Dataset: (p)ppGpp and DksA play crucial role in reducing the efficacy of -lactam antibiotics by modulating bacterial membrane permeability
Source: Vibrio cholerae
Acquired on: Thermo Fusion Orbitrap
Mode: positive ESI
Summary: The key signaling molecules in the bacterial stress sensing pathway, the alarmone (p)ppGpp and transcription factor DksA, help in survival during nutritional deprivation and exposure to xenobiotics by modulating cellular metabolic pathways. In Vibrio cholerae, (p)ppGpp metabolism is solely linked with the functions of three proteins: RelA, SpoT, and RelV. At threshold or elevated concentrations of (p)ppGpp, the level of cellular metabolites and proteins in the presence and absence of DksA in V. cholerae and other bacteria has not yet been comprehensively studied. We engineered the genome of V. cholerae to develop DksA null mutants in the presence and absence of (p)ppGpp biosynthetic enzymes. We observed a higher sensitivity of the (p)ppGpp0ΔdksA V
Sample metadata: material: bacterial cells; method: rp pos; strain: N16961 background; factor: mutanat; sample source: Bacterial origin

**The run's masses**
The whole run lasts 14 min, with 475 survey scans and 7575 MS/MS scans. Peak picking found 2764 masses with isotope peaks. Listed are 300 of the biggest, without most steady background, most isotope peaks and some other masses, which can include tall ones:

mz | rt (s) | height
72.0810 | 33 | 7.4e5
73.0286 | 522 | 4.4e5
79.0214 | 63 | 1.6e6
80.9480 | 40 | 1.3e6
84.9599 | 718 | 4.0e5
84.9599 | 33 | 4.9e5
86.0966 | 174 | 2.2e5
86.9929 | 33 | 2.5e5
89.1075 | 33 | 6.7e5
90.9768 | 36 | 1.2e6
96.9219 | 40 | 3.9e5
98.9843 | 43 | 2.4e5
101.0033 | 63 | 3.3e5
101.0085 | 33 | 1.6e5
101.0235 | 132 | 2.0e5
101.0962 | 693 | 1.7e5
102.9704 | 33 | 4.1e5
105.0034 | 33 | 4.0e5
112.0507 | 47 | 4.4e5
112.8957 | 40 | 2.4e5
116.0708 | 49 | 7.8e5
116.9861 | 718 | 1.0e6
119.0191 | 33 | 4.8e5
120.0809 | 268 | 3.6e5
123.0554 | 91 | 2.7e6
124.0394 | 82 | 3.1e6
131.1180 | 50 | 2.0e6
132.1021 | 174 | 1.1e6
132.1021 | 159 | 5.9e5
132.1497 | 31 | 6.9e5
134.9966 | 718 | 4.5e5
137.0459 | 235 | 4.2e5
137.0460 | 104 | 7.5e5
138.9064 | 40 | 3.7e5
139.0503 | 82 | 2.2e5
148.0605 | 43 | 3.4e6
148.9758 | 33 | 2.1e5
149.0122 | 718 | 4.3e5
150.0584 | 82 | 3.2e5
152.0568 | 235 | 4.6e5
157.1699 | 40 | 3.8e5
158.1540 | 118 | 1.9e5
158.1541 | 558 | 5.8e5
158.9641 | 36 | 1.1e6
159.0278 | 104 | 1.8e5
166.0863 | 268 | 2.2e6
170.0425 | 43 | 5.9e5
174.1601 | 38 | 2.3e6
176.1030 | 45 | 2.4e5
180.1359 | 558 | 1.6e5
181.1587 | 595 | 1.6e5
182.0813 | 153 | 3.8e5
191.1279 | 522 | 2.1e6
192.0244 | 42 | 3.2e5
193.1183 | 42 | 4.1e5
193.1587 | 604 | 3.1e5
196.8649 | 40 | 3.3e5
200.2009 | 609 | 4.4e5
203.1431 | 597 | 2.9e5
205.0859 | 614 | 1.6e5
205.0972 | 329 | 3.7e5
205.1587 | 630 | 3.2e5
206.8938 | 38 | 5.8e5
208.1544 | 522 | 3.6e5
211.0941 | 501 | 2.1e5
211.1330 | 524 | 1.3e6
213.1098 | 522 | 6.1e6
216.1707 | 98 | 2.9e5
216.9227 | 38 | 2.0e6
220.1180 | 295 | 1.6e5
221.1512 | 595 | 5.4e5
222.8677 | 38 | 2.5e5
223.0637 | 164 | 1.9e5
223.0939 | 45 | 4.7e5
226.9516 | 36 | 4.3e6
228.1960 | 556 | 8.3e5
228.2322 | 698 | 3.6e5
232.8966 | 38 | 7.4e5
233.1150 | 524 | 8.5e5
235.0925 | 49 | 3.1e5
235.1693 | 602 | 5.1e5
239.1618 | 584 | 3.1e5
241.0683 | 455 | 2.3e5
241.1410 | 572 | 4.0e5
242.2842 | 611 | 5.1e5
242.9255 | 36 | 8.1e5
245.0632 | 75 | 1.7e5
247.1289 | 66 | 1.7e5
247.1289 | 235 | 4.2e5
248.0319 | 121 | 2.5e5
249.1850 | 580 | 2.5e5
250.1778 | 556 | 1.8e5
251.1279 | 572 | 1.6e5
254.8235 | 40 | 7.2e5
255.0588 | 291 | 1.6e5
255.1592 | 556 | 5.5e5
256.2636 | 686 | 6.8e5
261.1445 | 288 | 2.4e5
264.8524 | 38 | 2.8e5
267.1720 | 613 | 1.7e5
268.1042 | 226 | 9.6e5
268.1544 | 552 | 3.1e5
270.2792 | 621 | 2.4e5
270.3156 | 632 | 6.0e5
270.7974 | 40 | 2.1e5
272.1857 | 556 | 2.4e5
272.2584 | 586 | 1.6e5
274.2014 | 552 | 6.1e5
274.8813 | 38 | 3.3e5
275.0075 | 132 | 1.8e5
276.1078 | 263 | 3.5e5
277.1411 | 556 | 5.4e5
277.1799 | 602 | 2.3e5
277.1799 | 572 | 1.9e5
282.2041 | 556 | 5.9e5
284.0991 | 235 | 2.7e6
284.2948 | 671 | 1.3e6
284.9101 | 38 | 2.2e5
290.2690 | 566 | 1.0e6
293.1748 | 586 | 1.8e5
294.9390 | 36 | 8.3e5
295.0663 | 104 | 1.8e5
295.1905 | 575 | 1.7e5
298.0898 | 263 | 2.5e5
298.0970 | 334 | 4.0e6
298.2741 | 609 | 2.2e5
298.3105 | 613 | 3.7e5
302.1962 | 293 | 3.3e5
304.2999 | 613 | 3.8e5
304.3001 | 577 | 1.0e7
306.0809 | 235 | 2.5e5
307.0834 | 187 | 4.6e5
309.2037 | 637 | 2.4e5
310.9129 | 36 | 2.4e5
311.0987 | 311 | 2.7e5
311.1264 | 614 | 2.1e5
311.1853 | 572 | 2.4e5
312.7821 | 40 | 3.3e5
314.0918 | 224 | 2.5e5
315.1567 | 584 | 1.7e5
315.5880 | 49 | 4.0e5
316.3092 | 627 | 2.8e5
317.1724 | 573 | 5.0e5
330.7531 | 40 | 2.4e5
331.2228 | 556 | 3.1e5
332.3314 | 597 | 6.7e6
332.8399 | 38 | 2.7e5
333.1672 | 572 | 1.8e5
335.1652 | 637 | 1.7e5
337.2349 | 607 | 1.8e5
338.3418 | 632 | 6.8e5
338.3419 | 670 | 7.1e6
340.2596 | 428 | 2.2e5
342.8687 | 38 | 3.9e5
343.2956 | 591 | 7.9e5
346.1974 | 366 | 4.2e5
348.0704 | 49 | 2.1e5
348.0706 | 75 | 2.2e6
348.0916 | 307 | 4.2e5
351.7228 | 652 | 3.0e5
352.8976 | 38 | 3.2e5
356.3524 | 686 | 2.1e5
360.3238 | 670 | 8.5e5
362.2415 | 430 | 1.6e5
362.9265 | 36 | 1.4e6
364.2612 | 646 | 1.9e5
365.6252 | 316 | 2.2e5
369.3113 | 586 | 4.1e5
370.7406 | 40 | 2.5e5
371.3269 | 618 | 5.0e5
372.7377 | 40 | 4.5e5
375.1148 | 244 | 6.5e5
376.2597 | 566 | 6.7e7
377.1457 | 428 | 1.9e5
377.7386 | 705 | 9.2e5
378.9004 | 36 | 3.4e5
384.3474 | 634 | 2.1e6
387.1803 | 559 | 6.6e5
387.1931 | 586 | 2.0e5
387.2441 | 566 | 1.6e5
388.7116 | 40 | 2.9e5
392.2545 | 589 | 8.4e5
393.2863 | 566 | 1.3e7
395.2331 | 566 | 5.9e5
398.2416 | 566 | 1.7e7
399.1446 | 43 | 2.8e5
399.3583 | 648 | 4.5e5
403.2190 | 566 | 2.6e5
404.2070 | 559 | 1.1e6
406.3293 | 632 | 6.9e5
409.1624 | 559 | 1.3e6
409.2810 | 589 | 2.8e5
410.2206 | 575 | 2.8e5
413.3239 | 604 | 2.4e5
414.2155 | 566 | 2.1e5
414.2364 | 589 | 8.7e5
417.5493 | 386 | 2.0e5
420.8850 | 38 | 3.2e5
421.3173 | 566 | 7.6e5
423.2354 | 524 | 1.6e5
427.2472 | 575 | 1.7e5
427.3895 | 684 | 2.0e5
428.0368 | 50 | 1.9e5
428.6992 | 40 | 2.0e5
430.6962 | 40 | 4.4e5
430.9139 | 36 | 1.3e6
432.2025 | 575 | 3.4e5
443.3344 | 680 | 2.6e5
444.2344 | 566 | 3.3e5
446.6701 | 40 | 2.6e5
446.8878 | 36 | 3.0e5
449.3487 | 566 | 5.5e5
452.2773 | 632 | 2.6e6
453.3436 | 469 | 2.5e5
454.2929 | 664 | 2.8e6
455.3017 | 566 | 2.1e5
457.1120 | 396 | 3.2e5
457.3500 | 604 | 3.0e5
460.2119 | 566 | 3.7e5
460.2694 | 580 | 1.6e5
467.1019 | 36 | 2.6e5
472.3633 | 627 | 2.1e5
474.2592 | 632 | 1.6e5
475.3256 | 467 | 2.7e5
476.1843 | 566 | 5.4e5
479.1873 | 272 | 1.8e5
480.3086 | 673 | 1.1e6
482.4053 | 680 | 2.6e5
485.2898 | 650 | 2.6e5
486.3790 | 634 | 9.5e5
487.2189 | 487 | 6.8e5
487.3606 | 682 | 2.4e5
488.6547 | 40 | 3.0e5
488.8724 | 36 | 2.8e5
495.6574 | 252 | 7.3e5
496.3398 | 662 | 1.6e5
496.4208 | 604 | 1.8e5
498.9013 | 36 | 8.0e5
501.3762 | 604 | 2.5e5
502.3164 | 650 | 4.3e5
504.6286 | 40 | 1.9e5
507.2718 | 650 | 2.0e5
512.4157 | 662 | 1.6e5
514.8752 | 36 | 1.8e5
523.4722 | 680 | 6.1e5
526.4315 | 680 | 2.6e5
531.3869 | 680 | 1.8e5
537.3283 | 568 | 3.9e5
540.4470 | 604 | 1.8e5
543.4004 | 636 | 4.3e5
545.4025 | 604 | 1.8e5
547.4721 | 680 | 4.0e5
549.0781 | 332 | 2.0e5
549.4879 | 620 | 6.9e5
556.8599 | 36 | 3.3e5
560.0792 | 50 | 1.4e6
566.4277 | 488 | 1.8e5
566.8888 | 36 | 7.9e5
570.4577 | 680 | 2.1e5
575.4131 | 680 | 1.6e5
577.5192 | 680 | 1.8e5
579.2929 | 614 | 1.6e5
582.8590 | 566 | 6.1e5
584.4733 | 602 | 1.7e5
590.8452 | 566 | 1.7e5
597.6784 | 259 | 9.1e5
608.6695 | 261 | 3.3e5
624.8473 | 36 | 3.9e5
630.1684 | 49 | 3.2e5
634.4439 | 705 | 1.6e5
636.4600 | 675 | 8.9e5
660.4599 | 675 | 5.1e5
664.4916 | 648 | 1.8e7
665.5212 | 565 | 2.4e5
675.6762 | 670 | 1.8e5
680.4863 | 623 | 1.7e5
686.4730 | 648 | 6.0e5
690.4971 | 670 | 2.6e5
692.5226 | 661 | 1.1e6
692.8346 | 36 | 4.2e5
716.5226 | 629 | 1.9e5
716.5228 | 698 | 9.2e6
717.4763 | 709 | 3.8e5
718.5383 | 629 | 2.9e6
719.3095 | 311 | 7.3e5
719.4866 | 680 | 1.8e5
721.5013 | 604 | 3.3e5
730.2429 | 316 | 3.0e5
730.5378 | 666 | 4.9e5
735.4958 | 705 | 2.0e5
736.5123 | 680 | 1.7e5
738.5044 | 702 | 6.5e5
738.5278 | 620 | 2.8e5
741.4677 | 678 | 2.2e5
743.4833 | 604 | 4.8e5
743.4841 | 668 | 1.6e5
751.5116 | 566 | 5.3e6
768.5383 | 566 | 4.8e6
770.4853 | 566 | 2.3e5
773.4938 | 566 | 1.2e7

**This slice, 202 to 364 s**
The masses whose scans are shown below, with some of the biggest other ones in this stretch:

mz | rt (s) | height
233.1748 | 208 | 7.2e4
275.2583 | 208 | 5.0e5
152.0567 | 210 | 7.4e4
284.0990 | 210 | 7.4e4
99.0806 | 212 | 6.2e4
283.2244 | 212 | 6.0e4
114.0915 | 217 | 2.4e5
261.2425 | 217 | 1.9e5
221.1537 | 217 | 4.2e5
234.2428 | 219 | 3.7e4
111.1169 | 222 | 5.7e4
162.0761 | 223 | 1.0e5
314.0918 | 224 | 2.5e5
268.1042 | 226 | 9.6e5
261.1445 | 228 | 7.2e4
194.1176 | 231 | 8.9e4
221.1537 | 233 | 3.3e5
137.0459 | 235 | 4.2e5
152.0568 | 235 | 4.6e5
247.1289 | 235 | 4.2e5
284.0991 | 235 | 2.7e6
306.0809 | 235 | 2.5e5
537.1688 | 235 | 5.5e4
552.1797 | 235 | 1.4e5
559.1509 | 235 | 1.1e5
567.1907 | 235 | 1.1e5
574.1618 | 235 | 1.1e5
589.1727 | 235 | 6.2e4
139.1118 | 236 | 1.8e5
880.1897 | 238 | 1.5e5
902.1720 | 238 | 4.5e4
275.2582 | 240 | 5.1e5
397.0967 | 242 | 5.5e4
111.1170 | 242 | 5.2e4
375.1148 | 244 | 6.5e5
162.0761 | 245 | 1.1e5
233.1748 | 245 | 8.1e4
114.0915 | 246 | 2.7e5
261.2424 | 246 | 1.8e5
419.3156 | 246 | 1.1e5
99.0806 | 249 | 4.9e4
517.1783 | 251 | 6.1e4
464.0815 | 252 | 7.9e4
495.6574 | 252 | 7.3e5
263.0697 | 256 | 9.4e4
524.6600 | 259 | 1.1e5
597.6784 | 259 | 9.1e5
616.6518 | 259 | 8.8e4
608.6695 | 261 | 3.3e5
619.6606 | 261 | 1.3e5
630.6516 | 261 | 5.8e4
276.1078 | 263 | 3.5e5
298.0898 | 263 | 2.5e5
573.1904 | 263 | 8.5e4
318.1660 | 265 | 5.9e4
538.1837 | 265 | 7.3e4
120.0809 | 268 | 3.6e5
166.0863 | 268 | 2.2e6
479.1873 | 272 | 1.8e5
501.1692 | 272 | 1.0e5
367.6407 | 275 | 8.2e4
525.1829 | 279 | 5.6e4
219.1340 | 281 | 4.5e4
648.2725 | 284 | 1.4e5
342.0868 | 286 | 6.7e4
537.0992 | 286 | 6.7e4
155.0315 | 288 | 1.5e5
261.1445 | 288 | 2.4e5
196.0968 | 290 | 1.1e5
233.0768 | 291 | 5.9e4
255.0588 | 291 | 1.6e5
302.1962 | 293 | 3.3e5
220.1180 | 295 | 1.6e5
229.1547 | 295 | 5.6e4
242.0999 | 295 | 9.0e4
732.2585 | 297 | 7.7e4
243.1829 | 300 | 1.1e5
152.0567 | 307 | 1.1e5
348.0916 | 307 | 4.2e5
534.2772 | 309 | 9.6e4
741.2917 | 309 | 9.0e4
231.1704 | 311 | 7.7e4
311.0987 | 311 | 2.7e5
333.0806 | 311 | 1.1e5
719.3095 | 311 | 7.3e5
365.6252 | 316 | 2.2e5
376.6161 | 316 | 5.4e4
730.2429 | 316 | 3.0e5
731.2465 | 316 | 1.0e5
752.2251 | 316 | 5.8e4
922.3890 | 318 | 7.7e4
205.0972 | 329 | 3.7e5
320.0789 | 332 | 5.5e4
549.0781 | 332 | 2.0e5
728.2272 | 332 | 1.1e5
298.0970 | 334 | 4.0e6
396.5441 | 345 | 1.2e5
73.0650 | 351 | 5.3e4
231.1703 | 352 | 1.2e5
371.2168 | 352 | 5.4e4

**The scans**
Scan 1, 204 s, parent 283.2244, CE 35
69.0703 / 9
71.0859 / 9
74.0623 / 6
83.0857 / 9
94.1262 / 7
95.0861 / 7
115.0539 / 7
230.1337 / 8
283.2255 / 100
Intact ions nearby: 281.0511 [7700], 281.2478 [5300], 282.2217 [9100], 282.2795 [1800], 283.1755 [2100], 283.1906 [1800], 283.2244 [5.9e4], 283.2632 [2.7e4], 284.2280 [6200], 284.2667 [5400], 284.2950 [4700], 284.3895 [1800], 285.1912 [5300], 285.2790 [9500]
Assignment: C15H32NaO3+; most likely C15H32O3 as [M+Na]+. No structure assigned. Likely class: Organooxygen compounds. This ion alone may not settle the call.
Annotated peaks: 69.0703 C5H9+ | 71.0859 C5H11+ | 83.0857 C6H11+ | 95.0861 C7H11+ | 283.2255 precursor

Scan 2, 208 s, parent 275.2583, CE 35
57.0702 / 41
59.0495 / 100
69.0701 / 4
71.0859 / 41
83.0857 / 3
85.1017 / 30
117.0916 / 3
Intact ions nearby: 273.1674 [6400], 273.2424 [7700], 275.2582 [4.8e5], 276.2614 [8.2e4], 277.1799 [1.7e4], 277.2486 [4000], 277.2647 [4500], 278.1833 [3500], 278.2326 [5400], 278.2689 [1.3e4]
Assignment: C16H35O3+; most likely C16H34O3 as [M+H]+. No structure assigned.
Annotated peaks: 57.0702 C4H9+ | 59.0495 C3H7O+ | 71.0859 C5H11+ | 85.1017 C6H13+
Possible structures for C16H34O3 [M+H]+ (probability): 1-(1-decoxypropan-2-yloxy)propan-2-ol, CCCCCCCCCCOCC(C)OCC(C)O 11% | CC(C)CCCC(C)CCOCC(C)OCC(C)O (in silico) 8% | other 81%

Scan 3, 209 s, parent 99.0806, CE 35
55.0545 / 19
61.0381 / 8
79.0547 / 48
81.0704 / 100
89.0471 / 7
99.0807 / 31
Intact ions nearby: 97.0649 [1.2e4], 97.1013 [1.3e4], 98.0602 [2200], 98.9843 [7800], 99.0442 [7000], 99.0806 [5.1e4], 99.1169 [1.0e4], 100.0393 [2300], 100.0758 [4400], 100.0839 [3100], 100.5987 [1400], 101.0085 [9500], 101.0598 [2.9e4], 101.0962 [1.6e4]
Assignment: C6H11O+; most likely C6H10O as [M+H]+. No structure assigned.
Annotated peaks: 55.0545 C4H7+ (loss of C2H4O) | 81.0704 C6H9+ (loss of H2O) | 99.0807 precursor
Possible structures for C6H10O [M+H]+ (probability): Cyclohexanone, O=C1CCCCC1 21% | 3-methylcyclopentanone, CC1CCC(=O)C1 8% | 4-hexen-3-one, CC=CC(=O)CC 7% | other 64%

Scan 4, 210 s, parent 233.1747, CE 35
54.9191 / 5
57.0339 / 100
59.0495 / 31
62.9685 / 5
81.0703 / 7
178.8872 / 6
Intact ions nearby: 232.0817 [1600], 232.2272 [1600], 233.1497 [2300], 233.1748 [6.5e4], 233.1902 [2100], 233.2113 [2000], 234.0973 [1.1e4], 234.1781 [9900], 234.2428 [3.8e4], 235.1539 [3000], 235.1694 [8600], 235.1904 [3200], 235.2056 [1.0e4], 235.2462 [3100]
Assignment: Ion formula C12H25O4+; adduct and structure open.
Annotated peaks: 57.0339 C3H5O+ | 59.0495 C3H7O+ | 81.0703 C6H9+
Possible structures (probability): C=CCOCC(C)OCC(C)OCC(C)O as [M+H]+ 5% | Tetrapropylene glycol, CC(O)COC(C)COC(C)COC(C)CO as [M+H-H2O]+ 5% | other 90%

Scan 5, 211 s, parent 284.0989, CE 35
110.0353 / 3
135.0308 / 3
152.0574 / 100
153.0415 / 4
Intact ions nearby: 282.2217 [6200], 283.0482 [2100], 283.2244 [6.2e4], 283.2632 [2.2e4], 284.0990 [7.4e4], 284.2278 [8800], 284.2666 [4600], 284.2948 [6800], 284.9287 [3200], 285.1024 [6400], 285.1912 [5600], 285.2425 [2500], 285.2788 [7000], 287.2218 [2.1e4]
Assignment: C10H14N5O5+; most likely C10H13N5O5 as [M+H]+. No structure assigned. Likely class: Purine nucleosides.
Annotated peaks: 152.0574 C5H6N5O+ | 153.0415 C5H5N4O2+
Possible structures for C10H13N5O5 [M+H]+ (probability): Guanosine, Nc1nc2c(ncn2C2OC(CO)C(O)C2O)c(=O)[nH]1 43% | other 57%

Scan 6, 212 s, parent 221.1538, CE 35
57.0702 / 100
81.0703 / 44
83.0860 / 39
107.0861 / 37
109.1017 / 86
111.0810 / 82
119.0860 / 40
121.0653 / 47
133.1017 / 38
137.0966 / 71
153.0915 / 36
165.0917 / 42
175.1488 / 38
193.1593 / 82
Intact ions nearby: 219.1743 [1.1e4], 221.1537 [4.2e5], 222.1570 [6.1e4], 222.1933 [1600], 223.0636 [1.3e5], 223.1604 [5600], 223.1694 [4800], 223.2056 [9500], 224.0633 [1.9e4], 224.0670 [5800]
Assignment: Ion formula C14H21O2+; adduct and structure open.
Annotated peaks: 57.0702 C4H9+ | 81.0703 C6H9+ | 83.0860 C6H11+ | 107.0861 C8H11+ | 109.1017 C8H13+ | 111.0810 C7H11O+ | 119.0860 C9H11+ | 121.0653 C8H9O+ | 133.1017 C10H13+ (loss of C4H8O2) | 137.0966 C9H13O+ (loss of C5H8O) | 153.0915 C9H13O2+ (loss of C5H8) | 165.0917 C10H13O2+ (loss of C4H8) | 175.1488 C13H19+ (loss of CH2O2) | 193.1593 C13H21O+ (loss of CO)

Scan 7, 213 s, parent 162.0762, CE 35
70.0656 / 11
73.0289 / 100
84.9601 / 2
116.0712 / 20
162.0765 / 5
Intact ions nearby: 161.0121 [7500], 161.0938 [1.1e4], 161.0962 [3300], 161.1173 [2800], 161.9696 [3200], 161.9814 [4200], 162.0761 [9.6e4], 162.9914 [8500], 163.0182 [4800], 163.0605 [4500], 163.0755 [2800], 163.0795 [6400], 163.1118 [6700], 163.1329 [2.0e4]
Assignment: Ion formula C6H12NO4+; adduct and structure open.
Annotated peaks: 70.0656 C4H8N+ (loss of C2H4O4) | 73.0289 C3H5O2+ (loss of C3H7NO2) | 116.0712 C5H10NO2+ (loss of CH2O2) | 162.0765 precursor

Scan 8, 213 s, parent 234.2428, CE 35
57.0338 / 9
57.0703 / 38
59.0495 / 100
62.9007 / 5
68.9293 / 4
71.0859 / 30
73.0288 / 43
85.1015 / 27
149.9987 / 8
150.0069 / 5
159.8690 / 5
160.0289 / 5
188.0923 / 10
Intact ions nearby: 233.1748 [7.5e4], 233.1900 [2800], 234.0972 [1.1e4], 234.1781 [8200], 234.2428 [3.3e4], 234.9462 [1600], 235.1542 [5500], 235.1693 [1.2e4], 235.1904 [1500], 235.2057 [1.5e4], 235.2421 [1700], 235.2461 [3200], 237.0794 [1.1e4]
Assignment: C13H32NO2+; most likely C13H28O2 as [M+NH4]+. No structure assigned. Likely class: Organooxygen compounds.
Annotated peaks: 57.0338 C3H5O+ | 57.0703 C4H9+ | 59.0495 C3H7O+ | 71.0859 C5H11+ | 85.1015 C6H13+

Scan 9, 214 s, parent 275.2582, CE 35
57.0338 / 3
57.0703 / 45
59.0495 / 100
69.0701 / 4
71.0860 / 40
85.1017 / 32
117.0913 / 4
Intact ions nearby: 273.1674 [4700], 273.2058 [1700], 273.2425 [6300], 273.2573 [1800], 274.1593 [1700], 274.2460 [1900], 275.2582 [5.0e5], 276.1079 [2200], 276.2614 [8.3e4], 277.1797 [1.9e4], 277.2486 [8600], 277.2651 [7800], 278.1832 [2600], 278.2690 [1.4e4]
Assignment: C16H35O3+; most likely C16H34O3 as [M+H]+. No structure assigned.
Annotated peaks: 57.0703 C4H9+ | 59.0495 C3H7O+ | 69.0701 C5H9+ | 71.0860 C5H11+ | 85.1017 C6H13+
Possible structures for C16H34O3 [M+H]+ (probability): 1-(1-decoxypropan-2-yloxy)propan-2-ol, CCCCCCCCCCOCC(C)OCC(C)O 11% | CC(C)CCCC(C)CCOCC(C)OCC(C)O (in silico) 8% | other 81%

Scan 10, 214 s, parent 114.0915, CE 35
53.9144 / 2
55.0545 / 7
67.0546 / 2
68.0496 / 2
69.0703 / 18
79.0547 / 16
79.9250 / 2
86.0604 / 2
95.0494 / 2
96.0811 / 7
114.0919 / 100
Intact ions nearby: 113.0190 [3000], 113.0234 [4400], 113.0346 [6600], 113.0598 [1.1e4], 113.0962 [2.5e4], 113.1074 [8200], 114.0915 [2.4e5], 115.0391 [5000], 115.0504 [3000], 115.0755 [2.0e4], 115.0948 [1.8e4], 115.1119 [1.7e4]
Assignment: Ion formula C6H12NO+; adduct and structure open.
Annotated peaks: 55.0545 C4H7+ (loss of C2H5NO) | 67.0546 C5H7+ (loss of CH5NO) | 68.0496 C4H6N+ (loss of C2H6O) | 69.0703 C5H9+ (loss of CH3NO) | 79.0547 C6H7+ (loss of H2O + NH3) | 86.0604 C4H8NO+ (loss of C2H4) | 96.0811 C6H10N+ (loss of H2O) | 114.0919 precursor

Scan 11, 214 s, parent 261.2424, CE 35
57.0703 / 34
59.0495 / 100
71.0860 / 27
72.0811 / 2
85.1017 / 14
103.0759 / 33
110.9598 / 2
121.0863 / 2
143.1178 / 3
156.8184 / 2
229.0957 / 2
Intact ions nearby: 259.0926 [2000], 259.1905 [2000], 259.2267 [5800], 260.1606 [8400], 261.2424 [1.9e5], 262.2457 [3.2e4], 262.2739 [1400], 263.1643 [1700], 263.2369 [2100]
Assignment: C15H33O3+; most likely C15H32O3 as [M+H]+. No structure assigned. Likely class: Organooxygen compounds.
Annotated peaks: 57.0703 C4H9+ | 59.0495 C3H7O+ | 71.0860 C5H11+ | 85.1017 C6H13+ | 103.0759 C5H11O2+
Possible structures for C15H32O3 [M+H]+ (probability): 1-[2-(2-methoxyethoxy)ethoxy]decane, CCCCCCCCCCOCCOCCOC 45% | other 55%

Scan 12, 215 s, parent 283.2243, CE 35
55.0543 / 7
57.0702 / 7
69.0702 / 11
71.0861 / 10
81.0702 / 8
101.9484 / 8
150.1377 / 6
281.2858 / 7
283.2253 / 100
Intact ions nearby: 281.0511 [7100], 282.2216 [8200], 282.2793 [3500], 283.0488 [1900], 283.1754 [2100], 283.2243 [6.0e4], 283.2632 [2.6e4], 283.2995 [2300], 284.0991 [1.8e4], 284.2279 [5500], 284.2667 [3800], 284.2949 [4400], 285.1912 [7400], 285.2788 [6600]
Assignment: C15H32NaO3+; most likely C15H32O3 as [M+Na]+. No structure assigned. Likely class: Organooxygen compounds. This ion alone may not settle the call.
Annotated peaks: 55.0543 C4H7+ | 57.0702 C4H9+ | 69.0702 C5H9+ | 71.0861 C5H11+ | 81.0702 C6H9+ | 283.2253 precursor

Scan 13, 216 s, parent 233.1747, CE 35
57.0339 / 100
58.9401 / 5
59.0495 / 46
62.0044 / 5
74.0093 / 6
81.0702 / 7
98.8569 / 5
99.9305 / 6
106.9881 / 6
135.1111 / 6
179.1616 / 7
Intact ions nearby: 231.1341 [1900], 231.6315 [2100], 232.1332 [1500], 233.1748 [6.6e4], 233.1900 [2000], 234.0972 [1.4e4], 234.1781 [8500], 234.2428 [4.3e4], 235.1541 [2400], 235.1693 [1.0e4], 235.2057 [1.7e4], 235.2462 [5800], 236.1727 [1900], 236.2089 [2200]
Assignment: Ion formula C12H25O4+; adduct and structure open.
Annotated peaks: 57.0339 C3H5O+ | 59.0495 C3H7O+ | 81.0702 C6H9+
Possible structures (probability): C=CCOCC(C)OCC(C)OCC(C)O as [M+H]+ 5% | Tetrapropylene glycol, CC(O)COC(C)COC(C)COC(C)CO as [M+H-H2O]+ 5% | other 90%

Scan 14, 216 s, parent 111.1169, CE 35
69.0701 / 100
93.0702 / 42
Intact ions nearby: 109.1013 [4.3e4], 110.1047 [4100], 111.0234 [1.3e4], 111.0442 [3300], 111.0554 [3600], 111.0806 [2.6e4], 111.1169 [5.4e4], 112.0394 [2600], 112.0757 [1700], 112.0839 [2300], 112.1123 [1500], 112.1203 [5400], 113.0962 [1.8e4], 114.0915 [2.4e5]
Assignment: Ion formula C8H15+; adduct and structure open.
Annotated peaks: 69.0701 C5H9+ (loss of C3H6)

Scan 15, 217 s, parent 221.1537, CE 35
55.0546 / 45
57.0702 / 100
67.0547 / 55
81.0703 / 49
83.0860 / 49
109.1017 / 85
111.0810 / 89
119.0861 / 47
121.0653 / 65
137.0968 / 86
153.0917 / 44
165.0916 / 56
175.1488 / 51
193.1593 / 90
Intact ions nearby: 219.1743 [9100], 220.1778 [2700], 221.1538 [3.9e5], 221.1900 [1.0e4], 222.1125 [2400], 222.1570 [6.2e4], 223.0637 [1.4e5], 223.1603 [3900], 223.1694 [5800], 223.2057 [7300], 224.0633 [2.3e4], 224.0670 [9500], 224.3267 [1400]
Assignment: Ion formula C14H21O2+; adduct and structure open.
Annotated peaks: 55.0546 C4H7+ | 57.0702 C4H9+ | 67.0547 C5H7+ | 81.0703 C6H9+ | 83.0860 C6H11+ | 109.1017 C8H13+ | 111.0810 C7H11O+ | 119.0861 C9H11+ | 121.0653 C8H9O+ | 137.0968 C9H13O+ (loss of C5H8O) | 153.0917 C9H13O2+ (loss of C5H8) | 165.0916 C10H13O2+ (loss of C4H8) | 175.1488 C13H19+ (loss of CH2O2) | 193.1593 C13H21O+ (loss of CO)

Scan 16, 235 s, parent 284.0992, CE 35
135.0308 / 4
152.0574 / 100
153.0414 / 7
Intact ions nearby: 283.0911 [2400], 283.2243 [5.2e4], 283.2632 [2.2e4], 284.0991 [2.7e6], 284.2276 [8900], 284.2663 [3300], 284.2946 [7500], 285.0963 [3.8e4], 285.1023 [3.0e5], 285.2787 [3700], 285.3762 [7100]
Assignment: C10H14N5O5+; most likely C10H13N5O5 as [M+H]+. No structure assigned. Likely class: Purine nucleosides.
Annotated peaks: 152.0574 C5H6N5O+ | 153.0414 C5H5N4O2+
Possible structures for C10H13N5O5 [M+H]+ (probability): Guanosine, Nc1nc2c(ncn2C2OC(CO)C(O)C2O)c(=O)[nH]1 43% | other 57%

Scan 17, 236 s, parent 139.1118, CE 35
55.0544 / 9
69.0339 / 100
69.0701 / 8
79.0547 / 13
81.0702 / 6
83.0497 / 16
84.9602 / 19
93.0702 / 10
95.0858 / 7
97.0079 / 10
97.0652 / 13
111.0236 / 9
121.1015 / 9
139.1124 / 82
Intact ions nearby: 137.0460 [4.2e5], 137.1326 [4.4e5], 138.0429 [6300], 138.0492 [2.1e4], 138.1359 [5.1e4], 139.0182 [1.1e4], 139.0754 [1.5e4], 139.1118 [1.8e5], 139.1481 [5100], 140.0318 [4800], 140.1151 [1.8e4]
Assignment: C9H15O+; most likely C9H14O as [M+H]+. No structure assigned. Likely class: Organooxygen compounds.
Annotated peaks: 55.0544 C4H7+ (loss of C5H8O) | 69.0339 C4H5O+ (loss of C5H10) | 69.0701 C5H9+ (loss of C4H6O) | 79.0547 C6H7+ (loss of C3H8O) | 81.0702 C6H9+ (loss of C3H6O) | 83.0497 C5H7O+ (loss of C4H8) | 93.0702 C7H9+ (loss of C2H6O) | 95.0858 C7H11+ (loss of C2H4O) | 97.0652 C6H9O+ (loss of C3H6) | 121.1015 C9H13+ (loss of H2O) | 139.1124 precursor
Possible structures for C9H14O [M+H]+ (probability): Isophorone, CC1=CC(=O)CC(C)(C)C1 49% | 3,4,5-trimethylcyclohex-2-en-1-one, CC1=CC(=O)CC(C)C1C 9% | 3,5-dimethylcyclohept-2-en-1-one, CC1=CC(=O)CCC(C)C1 5% | 5-ethyl-3-methylcyclohex-2-en-1-one, CCC1CC(=O)C=C(C)C1 5% | other 32%

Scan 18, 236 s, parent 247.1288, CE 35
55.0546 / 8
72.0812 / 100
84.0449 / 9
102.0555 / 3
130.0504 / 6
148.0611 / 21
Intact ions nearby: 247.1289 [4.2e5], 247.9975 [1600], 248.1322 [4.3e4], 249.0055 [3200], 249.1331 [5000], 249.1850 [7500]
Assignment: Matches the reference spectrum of Val-Glu. Formula C10H18N2O5, ion [M+H]+, structure CC(C)C(N)C(=O)NC(CCC(=O)O)C(=O)O.
Annotated peaks: 55.0546 C4H7+ | 72.0812 C4H10N+ valine immonium | 84.0449 C4H6NO+ | 102.0555 C4H8NO2+ | 130.0504 C5H8NO3+ | 148.0611 C5H10NO4+ from *NC(CCC(=O)O)C(=O)O

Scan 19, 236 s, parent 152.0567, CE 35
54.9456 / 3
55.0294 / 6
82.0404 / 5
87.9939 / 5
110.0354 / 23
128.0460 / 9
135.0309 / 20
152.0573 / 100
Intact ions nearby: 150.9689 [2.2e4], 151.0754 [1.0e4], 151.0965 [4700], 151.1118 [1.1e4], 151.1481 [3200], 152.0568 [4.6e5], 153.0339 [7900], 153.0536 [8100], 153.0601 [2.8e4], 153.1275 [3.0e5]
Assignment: Appears at about the same time as scan 16, whose fragments include this mass, so it may be a piece broken off in the ion source. From this scan alone: Ion formula C5H6N5O+; adduct and structure open. Likely class: Imidazopyrimidines.
Annotated peaks: 55.0294 C2H3N2+ (loss of C3H3N3O) | 82.0404 C3H4N3+ (loss of C2H2N2O) | 110.0354 C4H4N3O+ (loss of CH2N2) | 135.0309 C5H3N4O+ (loss of NH3) | 152.0573 precursor

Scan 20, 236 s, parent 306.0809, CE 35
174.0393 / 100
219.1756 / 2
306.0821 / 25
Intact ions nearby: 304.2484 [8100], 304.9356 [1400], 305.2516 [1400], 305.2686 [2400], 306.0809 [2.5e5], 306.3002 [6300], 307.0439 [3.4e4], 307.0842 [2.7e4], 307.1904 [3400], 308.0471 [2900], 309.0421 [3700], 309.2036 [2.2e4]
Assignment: Elutes with scan 16, and together they fit one molecule, C10H13N5O5, as [M+H]+ there and [M+Na]+ here. [M+Na]+ of C10H13N5O5; a weak lead is Guanosine, Nc1nc2c(ncn2C2OC(CO)C(O)C2O)c(=O)[nH]1 or something close to it.
Annotated peaks: 174.0393 C5H5N5NaO+ | 306.0821 precursor
Possible structures for C10H13N5O5 [M+Na]+ (probability): Guanosine, Nc1nc2c(ncn2C2OC(CO)C(O)C2O)c(=O)[nH]1 31% | other 69%

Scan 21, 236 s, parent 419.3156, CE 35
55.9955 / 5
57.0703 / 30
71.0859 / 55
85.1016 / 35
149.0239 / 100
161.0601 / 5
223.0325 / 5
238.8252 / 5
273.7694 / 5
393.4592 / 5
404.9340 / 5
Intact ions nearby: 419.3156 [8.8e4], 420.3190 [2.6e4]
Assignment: Best formula C26H42O4 as [M+H]+; not identified further.
Annotated peaks: 57.0703 C4H9+ | 71.0859 C5H11+ | 85.1016 C6H13+ | 149.0239 C8H5O3+ | 161.0601 C10H9O2+

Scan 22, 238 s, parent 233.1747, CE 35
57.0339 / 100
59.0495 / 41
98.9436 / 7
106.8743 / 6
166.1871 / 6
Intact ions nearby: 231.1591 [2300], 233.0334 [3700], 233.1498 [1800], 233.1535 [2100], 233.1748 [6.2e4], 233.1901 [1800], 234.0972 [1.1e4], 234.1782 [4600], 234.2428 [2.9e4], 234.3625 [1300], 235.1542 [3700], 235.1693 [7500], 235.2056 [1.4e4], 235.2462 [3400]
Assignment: Ion formula C12H25O4+; adduct and structure open.
Annotated peaks: 57.0339 C3H5O+ | 59.0495 C3H7O+
Possible structures (probability): 3-[3-(3-prop-2-enoxypropoxy)propoxy]propan-1-ol, C=CCOCCCOCCCOCCCO as [M+H]+ 6% | Tetrapropylene glycol, CC(O)COC(C)COC(C)COC(C)CO as [M+H-H2O]+ 5% | CC=COC(C)COCC(C)OCC(C)O as [M+H]+ (in silico) 3% | other 86%

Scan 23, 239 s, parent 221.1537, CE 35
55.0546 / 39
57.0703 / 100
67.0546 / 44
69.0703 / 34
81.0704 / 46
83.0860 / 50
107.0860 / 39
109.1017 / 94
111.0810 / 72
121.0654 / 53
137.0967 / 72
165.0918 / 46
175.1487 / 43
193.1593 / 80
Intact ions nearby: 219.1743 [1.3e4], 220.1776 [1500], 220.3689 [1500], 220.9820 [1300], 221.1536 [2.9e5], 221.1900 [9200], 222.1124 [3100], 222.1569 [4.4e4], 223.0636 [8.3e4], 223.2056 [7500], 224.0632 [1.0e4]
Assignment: Ion formula C14H21O2+; adduct and structure open.
Annotated peaks: 55.0546 C4H7+ | 57.0703 C4H9+ | 67.0546 C5H7+ | 69.0703 C5H9+ | 81.0704 C6H9+ | 83.0860 C6H11+ | 107.0860 C8H11+ | 109.1017 C8H13+ | 111.0810 C7H11O+ | 121.0654 C8H9O+ | 137.0967 C9H13O+ (loss of C5H8O) | 165.0918 C10H13O2+ (loss of C4H8) | 175.1487 C13H19+ (loss of CH2O2) | 193.1593 C13H21O+ (loss of CO)

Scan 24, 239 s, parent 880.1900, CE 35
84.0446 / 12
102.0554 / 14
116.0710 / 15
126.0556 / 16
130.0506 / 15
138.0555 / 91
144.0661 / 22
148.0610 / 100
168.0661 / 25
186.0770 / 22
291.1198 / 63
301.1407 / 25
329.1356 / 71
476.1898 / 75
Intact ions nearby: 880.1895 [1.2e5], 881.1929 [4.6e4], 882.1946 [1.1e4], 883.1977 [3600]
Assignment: [M+H]+ of C28H43N5O23P2; a weak lead is UDP-N-acetylmuramoyl-alanyl-glutamate, CC(=O)NC1C(OP(=O)(O)OP(=O)(O)OCC2OC(n3ccc(=O)[nH]c3=O)C(O)C2O)OC(CO)C(O)C1OC(C)C(=O)NC(C)C(=O)NC(CCC(=O)O)C(=O)O or something close to it. Likely class: Saccharolipids.
Annotated peaks: 84.0446 C4H6NO+ | 102.0554 C4H8NO2+ | 116.0710 C5H10NO2+ | 126.0556 C6H8NO2+ | 130.0506 C5H8NO3+ | 144.0661 C6H10NO3+ | 148.0610 C5H10NO4+ | 186.0770 C8H12NO4+ | 301.1407 C13H21N2O6+

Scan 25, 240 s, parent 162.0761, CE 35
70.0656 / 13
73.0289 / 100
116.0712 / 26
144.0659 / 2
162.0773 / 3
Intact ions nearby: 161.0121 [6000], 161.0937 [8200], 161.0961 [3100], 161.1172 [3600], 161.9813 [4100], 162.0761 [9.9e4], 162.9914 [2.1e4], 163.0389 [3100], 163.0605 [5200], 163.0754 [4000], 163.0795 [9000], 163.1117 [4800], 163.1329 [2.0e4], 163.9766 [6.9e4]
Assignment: Ion formula C6H12NO4+; adduct and structure open.
Annotated peaks: 70.0656 C4H8N+ (loss of C2H4O4) | 73.0289 C3H5O2+ (loss of C3H7NO2) | 116.0712 C5H10NO2+ (loss of CH2O2) | 162.0773 precursor

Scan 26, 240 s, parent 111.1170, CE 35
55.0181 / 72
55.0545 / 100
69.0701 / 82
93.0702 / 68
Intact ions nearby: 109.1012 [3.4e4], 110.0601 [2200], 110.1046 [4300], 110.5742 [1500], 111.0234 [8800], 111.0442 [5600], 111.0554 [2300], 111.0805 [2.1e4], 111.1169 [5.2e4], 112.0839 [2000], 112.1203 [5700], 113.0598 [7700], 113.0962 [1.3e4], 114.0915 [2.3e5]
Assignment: Ion formula C8H15+; adduct and structure open.
Annotated peaks: 55.0545 C4H7+ (loss of C4H8) | 69.0701 C5H9+ (loss of C3H6)

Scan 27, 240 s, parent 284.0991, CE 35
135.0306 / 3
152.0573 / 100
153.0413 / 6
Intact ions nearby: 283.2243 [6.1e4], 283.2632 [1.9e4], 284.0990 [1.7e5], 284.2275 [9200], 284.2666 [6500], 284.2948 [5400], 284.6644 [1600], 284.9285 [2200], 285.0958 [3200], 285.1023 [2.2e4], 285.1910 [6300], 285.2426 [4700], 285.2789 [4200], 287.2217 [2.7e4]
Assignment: Comes out with scan 20, and the two masses fit one molecule, C10H13N5O5, as [M+Na]+ there and [M+H]+ here. That would make the ion C10H14N5O5+.
Annotated peaks: 152.0573 C5H6N5O+ | 153.0413 C5H5N4O2+
Possible structures for C10H13N5O5 [M+H]+ (probability): Guanosine, Nc1nc2c(ncn2C2OC(CO)C(O)C2O)c(=O)[nH]1 43% | other 57%

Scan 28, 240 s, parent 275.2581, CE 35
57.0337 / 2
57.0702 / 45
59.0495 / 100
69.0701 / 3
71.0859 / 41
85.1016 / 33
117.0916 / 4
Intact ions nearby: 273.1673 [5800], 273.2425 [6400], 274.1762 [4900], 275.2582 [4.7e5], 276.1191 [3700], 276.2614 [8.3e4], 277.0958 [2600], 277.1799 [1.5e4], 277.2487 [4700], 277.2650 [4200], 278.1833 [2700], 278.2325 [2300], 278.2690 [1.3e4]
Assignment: C16H35O3+; most likely C16H34O3 as [M+H]+. No structure assigned.
Annotated peaks: 57.0702 C4H9+ | 59.0495 C3H7O+ | 71.0859 C5H11+ | 85.1016 C6H13+ | 117.0916 C6H13O2+
Possible structures for C16H34O3 [M+H]+ (probability): 1-(1-decoxypropan-2-yloxy)propan-2-ol, CCCCCCCCCCOCC(C)OCC(C)O 11% | CC(C)CCCC(C)CCOCC(C)OCC(C)O (in silico) 8% | other 81%

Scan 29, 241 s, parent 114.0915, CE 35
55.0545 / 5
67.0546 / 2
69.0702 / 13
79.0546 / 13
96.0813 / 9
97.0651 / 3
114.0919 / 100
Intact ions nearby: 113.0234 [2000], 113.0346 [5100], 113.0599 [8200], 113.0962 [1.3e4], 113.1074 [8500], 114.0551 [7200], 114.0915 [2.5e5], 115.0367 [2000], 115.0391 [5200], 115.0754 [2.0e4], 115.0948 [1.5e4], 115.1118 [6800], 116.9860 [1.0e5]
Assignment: Ion formula C6H12NO+; adduct and structure open.
Annotated peaks: 55.0545 C4H7+ (loss of C2H5NO) | 67.0546 C5H7+ (loss of CH5NO) | 69.0702 C5H9+ (loss of CH3NO) | 79.0546 C6H7+ (loss of H2O + NH3) | 96.0813 C6H10N+ (loss of H2O) | 97.0651 C6H9O+ (loss of NH3) | 114.0919 precursor

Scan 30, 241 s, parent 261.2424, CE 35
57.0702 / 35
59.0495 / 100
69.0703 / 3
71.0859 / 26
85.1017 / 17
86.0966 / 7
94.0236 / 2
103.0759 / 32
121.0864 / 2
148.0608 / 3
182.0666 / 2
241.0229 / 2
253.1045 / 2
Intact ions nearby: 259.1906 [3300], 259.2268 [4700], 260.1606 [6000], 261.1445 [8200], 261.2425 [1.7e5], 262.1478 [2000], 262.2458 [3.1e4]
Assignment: C15H33O3+; most likely C15H32O3 as [M+H]+. No structure assigned.
Annotated peaks: 57.0702 C4H9+ | 59.0495 C3H7O+ | 71.0859 C5H11+ | 85.1017 C6H13+ | 103.0759 C5H11O2+
Possible structures for C15H32O3 [M+H]+ (probability): 1-[2-(2-methoxyethoxy)ethoxy]decane, CCCCCCCCCCOCCOCCOC 45% | other 55%

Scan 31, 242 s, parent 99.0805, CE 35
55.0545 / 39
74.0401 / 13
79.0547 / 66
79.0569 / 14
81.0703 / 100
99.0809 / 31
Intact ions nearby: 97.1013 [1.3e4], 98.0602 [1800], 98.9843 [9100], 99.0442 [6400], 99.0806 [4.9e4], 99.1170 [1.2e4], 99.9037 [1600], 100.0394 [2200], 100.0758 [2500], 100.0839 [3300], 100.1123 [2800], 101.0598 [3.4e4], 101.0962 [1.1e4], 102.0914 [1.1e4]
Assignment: C6H11O+; most likely C6H10O as [M+H]+. No structure assigned.
Annotated peaks: 55.0545 C4H7+ (loss of C2H4O) | 81.0703 C6H9+ (loss of H2O) | 99.0809 precursor
Possible structures for C6H10O [M+H]+ (probability): Cyclohexanone, O=C1CCCCC1 21% | 3-methylcyclopentanone, CC1CCC(=O)C1 8% | 4-hexen-3-one, CC=CC(=O)CC 7% | other 64%

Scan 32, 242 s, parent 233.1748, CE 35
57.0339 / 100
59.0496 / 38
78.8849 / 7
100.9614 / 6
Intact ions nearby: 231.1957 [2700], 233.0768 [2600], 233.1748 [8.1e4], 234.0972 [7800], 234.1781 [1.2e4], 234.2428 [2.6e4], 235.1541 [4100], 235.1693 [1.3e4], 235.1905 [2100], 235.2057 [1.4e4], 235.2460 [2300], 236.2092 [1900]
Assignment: Ion formula C12H25O4+; adduct and structure open.
Annotated peaks: 57.0339 C3H5O+ | 59.0496 C3H7O+
Possible structures (probability): 3-[3-(3-prop-2-enoxypropoxy)propoxy]propan-1-ol, C=CCOCCCOCCCOCCCO as [M+H]+ 6% | Tetrapropylene glycol, CC(O)COC(C)COC(C)COC(C)CO as [M+H-H2O]+ 5% | CC=COC(C)COCC(C)OCC(C)O as [M+H]+ (in silico) 3% | other 86%

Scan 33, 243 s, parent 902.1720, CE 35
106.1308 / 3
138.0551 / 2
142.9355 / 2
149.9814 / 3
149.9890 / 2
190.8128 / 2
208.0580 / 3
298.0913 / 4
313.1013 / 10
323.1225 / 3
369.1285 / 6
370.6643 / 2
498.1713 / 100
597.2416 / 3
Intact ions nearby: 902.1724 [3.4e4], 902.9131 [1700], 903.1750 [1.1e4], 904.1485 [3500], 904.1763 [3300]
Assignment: Comes out with scan 24, and the two masses fit one molecule, C28H43N5O23P2, as [M+H]+ there and [M+Na]+ here. [M+Na]+ of C28H43N5O23P2; a weak lead is UDP-N-acetylmuramoyl-alanyl-glutamate, CC(=O)NC1C(OP(=O)(O)OP(=O)(O)OCC2OC(n3ccc(=O)[nH]c3=O)C(O)C2O)OC(CO)C(O)C1OC(C)C(=O)NC(C)C(=O)NC(CCC(=O)O)C(=O)O or something close to it.

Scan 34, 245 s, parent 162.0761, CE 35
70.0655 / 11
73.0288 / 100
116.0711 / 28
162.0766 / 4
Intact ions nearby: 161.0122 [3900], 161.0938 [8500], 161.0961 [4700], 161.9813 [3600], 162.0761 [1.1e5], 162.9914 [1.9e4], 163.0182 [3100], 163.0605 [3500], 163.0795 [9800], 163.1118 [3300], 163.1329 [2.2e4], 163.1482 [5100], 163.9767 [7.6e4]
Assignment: Ion formula C6H12NO4+; adduct and structure open.
Annotated peaks: 70.0655 C4H8N+ (loss of C2H4O4) | 73.0288 C3H5O2+ (loss of C3H7NO2) | 116.0711 C5H10NO2+ (loss of CH2O2) | 162.0766 precursor

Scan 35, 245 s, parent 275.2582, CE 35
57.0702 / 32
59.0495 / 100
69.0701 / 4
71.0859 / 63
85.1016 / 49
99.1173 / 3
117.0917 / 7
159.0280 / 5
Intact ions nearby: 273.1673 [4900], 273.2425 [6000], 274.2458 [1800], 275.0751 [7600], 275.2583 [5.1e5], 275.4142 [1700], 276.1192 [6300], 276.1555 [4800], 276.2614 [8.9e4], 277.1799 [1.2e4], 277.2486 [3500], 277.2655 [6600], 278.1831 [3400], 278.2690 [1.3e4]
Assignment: C16H35O3+; most likely C16H34O3 as [M+H]+. No structure assigned.
Annotated peaks: 57.0702 C4H9+ | 59.0495 C3H7O+ | 71.0859 C5H11+ | 85.1016 C6H13+ | 117.0917 C6H13O2+
Possible structures for C16H34O3 [M+H]+ (probability): 1-(1-decoxypropan-2-yloxy)propan-2-ol, CCCCCCCCCCOCC(C)OCC(C)O 11% | CC(C)CCCC(C)CCOCC(C)OCC(C)O (in silico) 8% | other 81%

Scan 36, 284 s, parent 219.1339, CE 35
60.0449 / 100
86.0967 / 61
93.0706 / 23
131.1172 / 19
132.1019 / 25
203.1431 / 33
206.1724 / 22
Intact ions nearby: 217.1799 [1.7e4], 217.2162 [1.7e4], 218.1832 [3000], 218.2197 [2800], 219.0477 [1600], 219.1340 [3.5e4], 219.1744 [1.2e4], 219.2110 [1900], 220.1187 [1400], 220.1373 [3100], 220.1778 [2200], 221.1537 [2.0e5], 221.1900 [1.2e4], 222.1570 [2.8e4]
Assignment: C9H19N2O4+; most likely C9H18N2O4 as [M+H]+. No structure assigned. Likely class: Carboxylic acids and derivatives.
Annotated peaks: 60.0449 C2H6NO+ | 86.0967 C5H12N+ | 93.0706 C7H9+ | 132.1019 C6H14NO2+ (loss of C3H5NO2)
Possible structures for C9H18N2O4 [M+H]+ (probability): Serylleucine, CC(C)CC(NC(=O)C(N)CO)C(=O)O 22% | other 78%

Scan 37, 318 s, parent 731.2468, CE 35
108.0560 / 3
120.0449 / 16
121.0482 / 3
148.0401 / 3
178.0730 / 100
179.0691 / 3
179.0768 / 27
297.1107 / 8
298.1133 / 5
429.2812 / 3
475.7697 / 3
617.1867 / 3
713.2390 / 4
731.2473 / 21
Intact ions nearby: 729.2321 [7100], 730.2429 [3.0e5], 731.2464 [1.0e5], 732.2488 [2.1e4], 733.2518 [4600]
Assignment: Tentative composition C30H36N9O13+. Likely class: Carboxylic acids and derivatives. What was isolated is the M+1 isotope of that ion.

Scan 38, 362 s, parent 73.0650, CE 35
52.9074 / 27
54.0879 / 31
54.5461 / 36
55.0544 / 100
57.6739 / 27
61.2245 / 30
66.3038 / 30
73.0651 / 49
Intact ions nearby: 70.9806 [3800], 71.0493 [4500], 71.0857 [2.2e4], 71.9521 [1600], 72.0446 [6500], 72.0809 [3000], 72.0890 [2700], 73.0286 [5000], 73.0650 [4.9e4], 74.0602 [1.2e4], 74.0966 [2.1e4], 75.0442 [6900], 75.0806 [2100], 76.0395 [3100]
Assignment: C4H9O+; most likely C4H8O as [M+H]+. No structure assigned. Some main peaks are unassigned, so the spectrum may be mixed.

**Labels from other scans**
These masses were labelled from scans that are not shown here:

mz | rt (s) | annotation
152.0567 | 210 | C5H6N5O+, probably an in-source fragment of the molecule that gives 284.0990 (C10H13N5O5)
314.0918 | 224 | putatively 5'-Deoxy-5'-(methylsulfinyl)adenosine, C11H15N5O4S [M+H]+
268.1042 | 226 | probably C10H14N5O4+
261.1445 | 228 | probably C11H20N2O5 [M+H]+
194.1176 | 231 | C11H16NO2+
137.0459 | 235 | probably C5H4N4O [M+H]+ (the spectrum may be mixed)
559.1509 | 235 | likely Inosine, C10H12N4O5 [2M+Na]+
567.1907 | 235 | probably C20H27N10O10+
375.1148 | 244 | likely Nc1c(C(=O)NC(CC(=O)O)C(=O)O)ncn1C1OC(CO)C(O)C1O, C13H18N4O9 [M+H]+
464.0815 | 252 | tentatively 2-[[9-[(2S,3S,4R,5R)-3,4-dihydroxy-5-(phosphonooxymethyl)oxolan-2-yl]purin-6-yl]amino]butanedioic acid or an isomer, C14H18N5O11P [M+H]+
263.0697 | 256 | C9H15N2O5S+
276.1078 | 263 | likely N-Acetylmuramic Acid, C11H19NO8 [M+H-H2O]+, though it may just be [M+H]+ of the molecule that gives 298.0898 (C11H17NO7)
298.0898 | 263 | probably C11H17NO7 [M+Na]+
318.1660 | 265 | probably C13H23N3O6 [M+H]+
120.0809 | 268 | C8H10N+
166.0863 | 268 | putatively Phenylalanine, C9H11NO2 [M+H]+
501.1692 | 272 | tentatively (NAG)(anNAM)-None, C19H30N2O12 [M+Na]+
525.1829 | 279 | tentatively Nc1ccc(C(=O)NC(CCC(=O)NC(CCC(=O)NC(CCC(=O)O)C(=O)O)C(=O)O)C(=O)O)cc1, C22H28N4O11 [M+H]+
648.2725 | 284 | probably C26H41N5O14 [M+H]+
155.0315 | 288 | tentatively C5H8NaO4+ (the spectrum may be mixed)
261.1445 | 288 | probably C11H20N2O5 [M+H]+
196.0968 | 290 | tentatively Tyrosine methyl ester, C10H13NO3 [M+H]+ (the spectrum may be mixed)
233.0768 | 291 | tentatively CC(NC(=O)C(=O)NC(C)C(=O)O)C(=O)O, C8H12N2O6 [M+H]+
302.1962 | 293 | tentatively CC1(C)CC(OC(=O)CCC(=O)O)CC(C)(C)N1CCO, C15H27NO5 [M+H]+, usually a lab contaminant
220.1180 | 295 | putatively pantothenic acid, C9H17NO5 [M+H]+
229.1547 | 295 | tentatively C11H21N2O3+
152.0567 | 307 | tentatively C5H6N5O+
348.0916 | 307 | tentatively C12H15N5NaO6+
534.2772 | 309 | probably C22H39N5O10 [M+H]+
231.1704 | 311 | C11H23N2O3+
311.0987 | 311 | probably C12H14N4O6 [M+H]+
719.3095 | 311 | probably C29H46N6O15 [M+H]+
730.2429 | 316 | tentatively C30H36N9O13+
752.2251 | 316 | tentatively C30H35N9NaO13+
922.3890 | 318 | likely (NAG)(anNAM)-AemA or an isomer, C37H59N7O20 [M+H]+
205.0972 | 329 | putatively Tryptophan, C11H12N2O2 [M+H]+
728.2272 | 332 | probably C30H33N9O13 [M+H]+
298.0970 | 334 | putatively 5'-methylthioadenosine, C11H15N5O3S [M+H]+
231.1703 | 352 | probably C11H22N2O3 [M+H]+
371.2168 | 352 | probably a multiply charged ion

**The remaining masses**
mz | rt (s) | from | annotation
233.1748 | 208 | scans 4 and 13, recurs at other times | C12H25O4+ (perhaps background, or a peak's tail)
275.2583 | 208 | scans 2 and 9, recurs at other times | probably C16H34O3 [M+H]+ (perhaps background, or a peak's tail)
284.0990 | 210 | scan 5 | probably C10H13N5O5 [M+H]+
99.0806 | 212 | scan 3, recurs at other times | probably C6H10O [M+H]+ (perhaps background, or a peak's tail)
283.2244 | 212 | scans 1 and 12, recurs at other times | probably C15H32O3 [M+Na]+ (perhaps background, or a peak's tail)
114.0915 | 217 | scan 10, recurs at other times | C6H12NO+ (perhaps background, or a peak's tail)
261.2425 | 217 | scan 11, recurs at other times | probably C15H32O3 [M+H]+ (perhaps background, or a peak's tail)
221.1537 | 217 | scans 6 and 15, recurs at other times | C14H21O2+ (perhaps background, or a peak's tail)
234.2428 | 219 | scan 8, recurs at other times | probably C13H28O2 [M+NH4]+ (perhaps background, or a peak's tail)
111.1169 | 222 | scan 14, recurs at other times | C8H15+ (perhaps background, or a peak's tail)
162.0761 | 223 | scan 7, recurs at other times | C6H12NO4+ (perhaps background, or a peak's tail)
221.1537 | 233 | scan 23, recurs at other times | C14H21O2+ (perhaps background, or a peak's tail)
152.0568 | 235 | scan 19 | C5H6N5O+
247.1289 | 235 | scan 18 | putatively Val-Glu, C10H18N2O5 [M+H]+
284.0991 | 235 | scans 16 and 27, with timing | probably [M+H]+ of the molecule that gives 306.0809 (tentatively Guanosine or an isomer)
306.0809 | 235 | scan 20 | tentatively Guanosine or an isomer, C10H13N5O5 [M+Na]+
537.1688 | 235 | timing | probably [2M+H]+ of the molecule that gives 559.1509 (likely Inosine)
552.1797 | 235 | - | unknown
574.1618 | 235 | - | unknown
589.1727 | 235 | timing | probably [2M+Na]+ of the molecule that gives 306.0809 (tentatively Guanosine or an isomer)
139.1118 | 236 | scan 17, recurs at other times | probably C9H14O [M+H]+ (perhaps background, or a peak's tail)
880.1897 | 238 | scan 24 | tentatively UDP-N-acetylmuramoyl-alanyl-glutamate or an isomer, C28H43N5O23P2 [M+H]+
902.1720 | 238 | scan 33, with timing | probably [M+Na]+ of the molecule that gives 880.1897 (tentatively UDP-N-acetylmuramoyl-alanyl-glutamate or an isomer)
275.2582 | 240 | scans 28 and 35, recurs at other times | probably C16H34O3 [M+H]+ (perhaps background, or a peak's tail)
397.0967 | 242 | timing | probably [M+Na]+ of the molecule that gives 375.1148 (C13H18N4O9)
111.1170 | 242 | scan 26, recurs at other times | C8H15+ (perhaps background, or a peak's tail)
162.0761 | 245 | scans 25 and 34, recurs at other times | C6H12NO4+ (perhaps background, or a peak's tail)
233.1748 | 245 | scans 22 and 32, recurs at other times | C12H25O4+ (perhaps background, or a peak's tail)
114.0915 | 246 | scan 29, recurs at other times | C6H12NO+ (perhaps background, or a peak's tail)
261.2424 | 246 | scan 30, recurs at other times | probably C15H32O3 [M+H]+ (perhaps background, or a peak's tail)
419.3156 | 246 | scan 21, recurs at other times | probably C26H42O4 [M+H]+ (perhaps background, or a peak's tail)
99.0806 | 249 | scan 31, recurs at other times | probably C6H10O [M+H]+ (perhaps background, or a peak's tail)
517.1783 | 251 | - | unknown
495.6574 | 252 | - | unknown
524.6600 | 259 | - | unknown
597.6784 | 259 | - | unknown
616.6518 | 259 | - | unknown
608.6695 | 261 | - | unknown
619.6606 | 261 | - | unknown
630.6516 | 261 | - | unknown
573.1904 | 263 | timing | probably [2M+Na]+ of the molecule that gives 298.0898 (C11H17NO7)
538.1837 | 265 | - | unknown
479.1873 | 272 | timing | probably [M+H]+ of the molecule that gives 501.1692 (tentatively (NAG)(anNAM)-None)
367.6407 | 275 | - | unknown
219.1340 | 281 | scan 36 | probably C9H18N2O4 [M+H]+
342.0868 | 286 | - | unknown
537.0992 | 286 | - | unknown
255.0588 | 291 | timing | probably [M+Na]+ of the molecule that gives 233.0768 (tentatively CC(NC(=O)C(=O)NC(C)C(=O)O)C(=O)O)
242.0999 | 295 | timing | probably [M+Na]+ of the molecule that gives 220.1180 (putatively pantothenic acid)
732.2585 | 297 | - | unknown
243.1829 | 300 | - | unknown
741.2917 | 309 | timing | probably [M+Na]+ of the molecule that gives 719.3095 (C29H46N6O15)
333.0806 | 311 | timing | probably [M+Na]+ of the molecule that gives 311.0987 (C12H14N4O6)
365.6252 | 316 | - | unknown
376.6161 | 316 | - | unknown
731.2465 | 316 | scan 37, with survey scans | probably an isotope peak of 730.2429
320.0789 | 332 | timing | probably [M+Na]+ of the molecule that gives 298.0970 (putatively 5'-methylthioadenosine)
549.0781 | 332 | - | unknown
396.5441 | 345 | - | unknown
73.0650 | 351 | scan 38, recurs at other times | probably C4H8O [M+H]+ (the spectrum may be mixed) (perhaps background, or a peak's tail)

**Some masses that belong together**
- At 210 s, 2 masses probably come from one molecule, C10H13N5O5: 284.0990 [M+H]+ and 152.0567 fragment.
- At 235 s, 2 masses probably come from one molecule, likely Inosine (C10H12N4O5): 559.1509 [2M+Na]+ and 537.1688 [2M+H]+.
- At 235 s, 3 masses probably come from one molecule, tentatively Guanosine or an isomer (C10H13N5O5): 306.0809 [M+Na]+, 284.0991 [M+H]+ and 589.1727 [2M+Na]+.
- At 238 s, 2 masses probably come from one molecule, tentatively UDP-N-acetylmuramoyl-alanyl-glutamate or an isomer (C28H43N5O23P2): 880.1897 [M+H]+ and 902.1720 [M+Na]+.
- At 244 s, 2 masses probably come from one molecule, likely Nc1c(C(=O)NC(CC(=O)O)C(=O)O)ncn1C1OC(CO)C(O)C1O (C13H18N4O9): 375.1148 [M+H]+ and 397.0967 [M+Na]+.
- At 263 s, 2 masses probably come from one molecule, C11H17NO7: 298.0898 [M+Na]+ and 573.1904 [2M+Na]+.
- At 272 s, 2 masses probably come from one molecule, tentatively (NAG)(anNAM)-None (C19H30N2O12): 501.1692 [M+Na]+ and 479.1873 [M+H]+.
- At 291 s, 2 masses probably come from one molecule, tentatively CC(NC(=O)C(=O)NC(C)C(=O)O)C(=O)O (C8H12N2O6): 233.0768 [M+H]+ and 255.0588 [M+Na]+.
- At 295 s, 2 masses probably come from one molecule, putatively pantothenic acid (C9H17NO5): 220.1180 [M+H]+ and 242.0999 [M+Na]+.
- At 311 s, 2 masses probably come from one molecule, C29H46N6O15: 719.3095 [M+H]+ and 741.2917 [M+Na]+.
- At 311 s, 2 masses probably come from one molecule, C12H14N4O6: 311.0987 [M+H]+ and 333.0806 [M+Na]+.
- At 334 s, 2 masses probably come from one molecule, putatively 5'-methylthioadenosine (C11H15N5O3S): 298.0970 [M+H]+ and 320.0789 [M+Na]+.